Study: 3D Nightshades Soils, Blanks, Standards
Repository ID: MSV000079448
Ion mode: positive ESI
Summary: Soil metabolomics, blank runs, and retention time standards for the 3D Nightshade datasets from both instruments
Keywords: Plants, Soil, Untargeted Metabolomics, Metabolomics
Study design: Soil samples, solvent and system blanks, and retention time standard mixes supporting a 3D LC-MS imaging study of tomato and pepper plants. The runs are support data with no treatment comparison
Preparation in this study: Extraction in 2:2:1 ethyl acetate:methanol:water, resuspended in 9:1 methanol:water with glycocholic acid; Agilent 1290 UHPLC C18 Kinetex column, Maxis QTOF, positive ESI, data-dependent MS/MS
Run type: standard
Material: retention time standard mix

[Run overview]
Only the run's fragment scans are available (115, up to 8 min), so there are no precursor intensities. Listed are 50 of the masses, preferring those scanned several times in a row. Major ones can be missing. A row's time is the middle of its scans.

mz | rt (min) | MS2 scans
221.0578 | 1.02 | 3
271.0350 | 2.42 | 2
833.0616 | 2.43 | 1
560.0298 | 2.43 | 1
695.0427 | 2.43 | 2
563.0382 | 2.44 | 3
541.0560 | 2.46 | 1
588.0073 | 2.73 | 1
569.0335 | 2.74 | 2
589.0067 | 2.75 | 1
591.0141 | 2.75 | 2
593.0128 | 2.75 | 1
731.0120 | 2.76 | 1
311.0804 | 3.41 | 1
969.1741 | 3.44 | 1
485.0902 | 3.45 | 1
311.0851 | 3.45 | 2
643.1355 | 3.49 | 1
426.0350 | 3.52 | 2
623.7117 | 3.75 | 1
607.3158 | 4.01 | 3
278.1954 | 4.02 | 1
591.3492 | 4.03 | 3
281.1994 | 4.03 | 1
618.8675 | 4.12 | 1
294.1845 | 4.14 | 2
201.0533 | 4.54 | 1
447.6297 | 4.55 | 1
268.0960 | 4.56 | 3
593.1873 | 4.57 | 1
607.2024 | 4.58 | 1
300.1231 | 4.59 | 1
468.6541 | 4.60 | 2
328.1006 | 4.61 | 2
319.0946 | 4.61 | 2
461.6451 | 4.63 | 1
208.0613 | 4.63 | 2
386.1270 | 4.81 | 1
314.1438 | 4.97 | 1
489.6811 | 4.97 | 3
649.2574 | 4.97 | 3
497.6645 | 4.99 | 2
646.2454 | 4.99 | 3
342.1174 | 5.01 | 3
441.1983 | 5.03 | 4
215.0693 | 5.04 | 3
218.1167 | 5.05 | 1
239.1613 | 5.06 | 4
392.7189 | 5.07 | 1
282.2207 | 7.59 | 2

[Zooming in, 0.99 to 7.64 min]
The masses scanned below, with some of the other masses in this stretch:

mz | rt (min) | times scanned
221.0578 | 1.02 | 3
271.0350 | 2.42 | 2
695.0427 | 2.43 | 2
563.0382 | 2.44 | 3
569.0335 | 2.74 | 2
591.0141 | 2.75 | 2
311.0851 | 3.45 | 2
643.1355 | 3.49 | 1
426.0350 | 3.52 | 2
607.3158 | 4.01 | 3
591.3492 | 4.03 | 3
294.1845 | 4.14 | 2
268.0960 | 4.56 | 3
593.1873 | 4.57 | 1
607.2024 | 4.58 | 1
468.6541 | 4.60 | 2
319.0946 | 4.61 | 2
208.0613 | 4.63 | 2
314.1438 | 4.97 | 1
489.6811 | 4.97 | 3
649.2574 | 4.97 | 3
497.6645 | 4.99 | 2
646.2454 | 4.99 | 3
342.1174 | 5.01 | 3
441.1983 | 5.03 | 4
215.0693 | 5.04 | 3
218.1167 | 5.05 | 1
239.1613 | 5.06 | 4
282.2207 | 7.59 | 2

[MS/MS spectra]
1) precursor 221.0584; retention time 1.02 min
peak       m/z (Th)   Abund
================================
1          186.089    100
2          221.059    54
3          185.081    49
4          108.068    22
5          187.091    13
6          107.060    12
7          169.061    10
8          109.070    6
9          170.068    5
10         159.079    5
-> C10H10ClN4+; most likely C10H9ClN4 as [M+H]+. No structure assigned. This scan alone may not settle the call. Estimated probability 0.91.
Assigned peaks:
- 107.060 C6H7N2+
- 185.081 C10H9N4+ (HCl lost)
- 221.059 precursor
Ranked candidates for C10H9ClN4 [M+H]+:
- 26% 4-N-(6-chloropyridazin-3-yl)benzene-1,4-diamine, Nc1ccc(Nc2ccc(Cl)nn2)cc1
- 4% 4-N-(5-chloropyrimidin-2-yl)benzene-1,4-diamine, Nc1ccc(Nc2ncc(Cl)cn2)cc1
- 3% Nc1ccc(Nc2nccc(Cl)n2)cc1 (in silico)
- 67% not listed

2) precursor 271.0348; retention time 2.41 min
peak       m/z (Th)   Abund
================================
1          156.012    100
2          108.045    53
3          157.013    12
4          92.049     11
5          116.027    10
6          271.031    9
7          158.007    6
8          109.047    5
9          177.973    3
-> Likely sulfamethizole, Cc1nnc(NS(=O)(=O)c2ccc(N)cc2)s1 (C9H10N4O2S2, [M+H]+). Estimated probability 0.72.
Assigned peaks:
- 92.049 C6H6N+
- 108.045 C6H6NO+
- 116.027 C3H6N3S+
- 156.012 C6H6NO2S+
- 271.031 precursor
Ranked candidates for C9H10N4O2S2 [M+H]+:
- 72% sulfamethizole, Cc1nnc(NS(=O)(=O)c2ccc(N)cc2)s1
- 28% not listed

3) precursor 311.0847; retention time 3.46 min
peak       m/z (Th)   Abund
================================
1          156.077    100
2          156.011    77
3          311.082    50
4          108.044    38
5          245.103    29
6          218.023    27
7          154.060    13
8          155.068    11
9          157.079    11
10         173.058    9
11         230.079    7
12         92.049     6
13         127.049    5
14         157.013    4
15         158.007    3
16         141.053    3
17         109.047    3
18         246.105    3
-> Likely Sulfadimethoxine, COc1cc(NS(=O)(=O)c2ccc(N)cc2)nc(OC)n1 (C12H14N4O4S, [M+H]+). Estimated probability 0.79. Class: Benzene and substituted derivatives.
Assigned peaks:
- 92.049 C6H6N+
- 108.044 C6H6NO+
- 127.049 C5H7N2O2+
- 154.060 C6H8N3O2+
- 156.011 C6H6NO2S+
- 156.077 C6H10N3O2+
- 218.023 C6H8N3O4S+ (C6H7N lost)
- 245.103 C12H13N4O2+ (H2O2S lost)
- 311.082 precursor
Ranked candidates for C12H14N4O4S [M+H]+:
- 79% Sulfadimethoxine, COc1cc(NS(=O)(=O)c2ccc(N)cc2)nc(OC)n1
- 9% sulphamoprine, COc1cc(OC)nc(NS(=O)(=O)c2ccc(N)cc2)n1
- 5% Sulfadoxine, COc1ncnc(NS(=O)(=O)c2ccc(N)cc2)c1OC
- 7% not listed

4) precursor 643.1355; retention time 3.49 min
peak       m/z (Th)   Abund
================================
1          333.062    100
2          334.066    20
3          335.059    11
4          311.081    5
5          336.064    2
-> Best ion formula, uncertain: C24H28N8NaO8S2+. Estimated probability 0.79.

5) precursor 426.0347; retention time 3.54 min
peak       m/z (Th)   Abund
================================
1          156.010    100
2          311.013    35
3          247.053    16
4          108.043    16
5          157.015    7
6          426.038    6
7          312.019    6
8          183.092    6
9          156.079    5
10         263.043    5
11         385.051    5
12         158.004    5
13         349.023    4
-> C15H16N5O4S3+; most likely C15H15N5O4S3 as [M+H]+. No structure assigned. Estimated probability 0.85.
Assigned peaks:
- 156.010 C6H6NO2S+
- 156.079 C11H10N+
- 247.053 C12H11N2O2S+
- 311.013 C12H11N2O4S2+
- 426.038 precursor
Ranked candidates for C15H15N5O4S3 [M+H]+:
- 23% Cc1nnc(NS(=O)(=O)c2ccc(NS(=O)(=O)c3ccc(N)cc3)cc2)s1 (in silico)
- 77% not listed

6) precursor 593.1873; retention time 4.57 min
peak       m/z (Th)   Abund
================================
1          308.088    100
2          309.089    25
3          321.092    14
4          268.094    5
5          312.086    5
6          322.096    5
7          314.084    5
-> Formula candidates: C28H33O14+, score 0.40.

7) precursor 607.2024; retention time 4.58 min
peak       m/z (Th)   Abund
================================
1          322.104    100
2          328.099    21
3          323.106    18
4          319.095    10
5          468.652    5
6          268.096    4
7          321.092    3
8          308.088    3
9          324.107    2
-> Formula candidates: C29H35O14+, score 0.38.

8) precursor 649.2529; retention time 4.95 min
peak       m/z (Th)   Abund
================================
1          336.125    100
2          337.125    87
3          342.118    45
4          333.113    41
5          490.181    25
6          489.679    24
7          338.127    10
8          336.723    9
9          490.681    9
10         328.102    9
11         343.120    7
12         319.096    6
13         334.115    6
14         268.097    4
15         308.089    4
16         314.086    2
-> Not annotated.

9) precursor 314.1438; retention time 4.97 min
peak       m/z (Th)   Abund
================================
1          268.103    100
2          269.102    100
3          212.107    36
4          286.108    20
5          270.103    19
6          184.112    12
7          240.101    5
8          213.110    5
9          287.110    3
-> Reads as calcium adduct ion (CaC17H24NO2+). Estimated probability 0.59.

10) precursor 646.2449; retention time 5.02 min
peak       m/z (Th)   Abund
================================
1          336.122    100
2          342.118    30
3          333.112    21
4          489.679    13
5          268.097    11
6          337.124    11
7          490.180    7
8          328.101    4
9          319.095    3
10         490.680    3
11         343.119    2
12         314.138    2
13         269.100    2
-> Formula candidates: C39H36NO8+, score 0.13.

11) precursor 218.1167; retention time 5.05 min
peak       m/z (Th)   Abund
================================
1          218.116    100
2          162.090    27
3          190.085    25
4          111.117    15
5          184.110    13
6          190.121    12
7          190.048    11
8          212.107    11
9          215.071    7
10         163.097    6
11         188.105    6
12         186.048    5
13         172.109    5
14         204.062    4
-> Formula candidates: C13H16NO2+, score 0.86. If right, neutral C13H15NO2, [M+H]+. Assuming C13H16NO2+: assigned product ions: 190.121 C12H16NO+, 190.085 C11H12NO2+, 188.105 C12H14NO+, 162.090 C10H12NO+. Losses from the precursor: CO to 190.121, C2H4 to 190.085, CH2O to 188.105, CH2O2 to 172.109.

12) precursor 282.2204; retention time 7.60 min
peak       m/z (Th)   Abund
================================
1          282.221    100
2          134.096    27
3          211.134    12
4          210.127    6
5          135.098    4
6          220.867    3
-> Tentatively N-phenyl-4-(2,4,4-trimethylpentan-2-yl)aniline, CC(C)(C)CC(C)(C)c1ccc(Nc2ccccc2)cc1 (C20H27N, [M+H]+). Estimated probability 0.52. Class: Benzene and substituted derivatives.
Assigned peaks:
- 134.096 C9H12N+
- 210.127 C15H16N+ (C5H12 lost)
- 282.221 precursor
Ranked candidates for C20H27N [M+H]+:
- 52% N-phenyl-4-(2,4,4-trimethylpentan-2-yl)aniline, CC(C)(C)CC(C)(C)c1ccc(Nc2ccccc2)cc1
- 48% not listed

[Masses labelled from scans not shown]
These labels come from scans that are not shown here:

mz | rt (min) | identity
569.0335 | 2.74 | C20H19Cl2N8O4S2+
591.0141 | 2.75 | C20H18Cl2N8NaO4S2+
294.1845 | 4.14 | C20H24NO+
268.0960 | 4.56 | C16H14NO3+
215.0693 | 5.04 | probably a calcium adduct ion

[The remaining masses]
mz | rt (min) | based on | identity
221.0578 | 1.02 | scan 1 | probably C10H9ClN4 [M+H]+
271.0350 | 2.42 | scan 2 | likely sulfamethizole, C9H10N4O2S2 [M+H]+, often an added standard
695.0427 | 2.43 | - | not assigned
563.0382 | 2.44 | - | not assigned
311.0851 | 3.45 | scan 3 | likely Sulfadimethoxine, C12H14N4O4S [M+H]+, often an added standard
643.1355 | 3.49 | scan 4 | tentatively C24H28N8NaO8S2+
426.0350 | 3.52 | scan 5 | probably C15H15N5O4S3 [M+H]+
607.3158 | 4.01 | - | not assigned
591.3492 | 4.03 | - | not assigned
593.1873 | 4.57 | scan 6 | not assigned
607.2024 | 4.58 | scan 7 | not assigned
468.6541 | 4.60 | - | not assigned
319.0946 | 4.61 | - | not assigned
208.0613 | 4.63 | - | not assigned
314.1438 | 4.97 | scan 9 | probably a calcium adduct ion
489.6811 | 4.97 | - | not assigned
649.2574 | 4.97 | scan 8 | not assigned
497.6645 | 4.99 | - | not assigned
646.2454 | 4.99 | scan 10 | not assigned
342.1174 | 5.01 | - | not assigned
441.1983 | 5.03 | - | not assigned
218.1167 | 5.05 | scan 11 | not assigned
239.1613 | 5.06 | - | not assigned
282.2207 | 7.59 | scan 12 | tentatively N-phenyl-4-(2,4,4-trimethylpentan-2-yl)aniline, C20H27N [M+H]+, usually a lab contaminant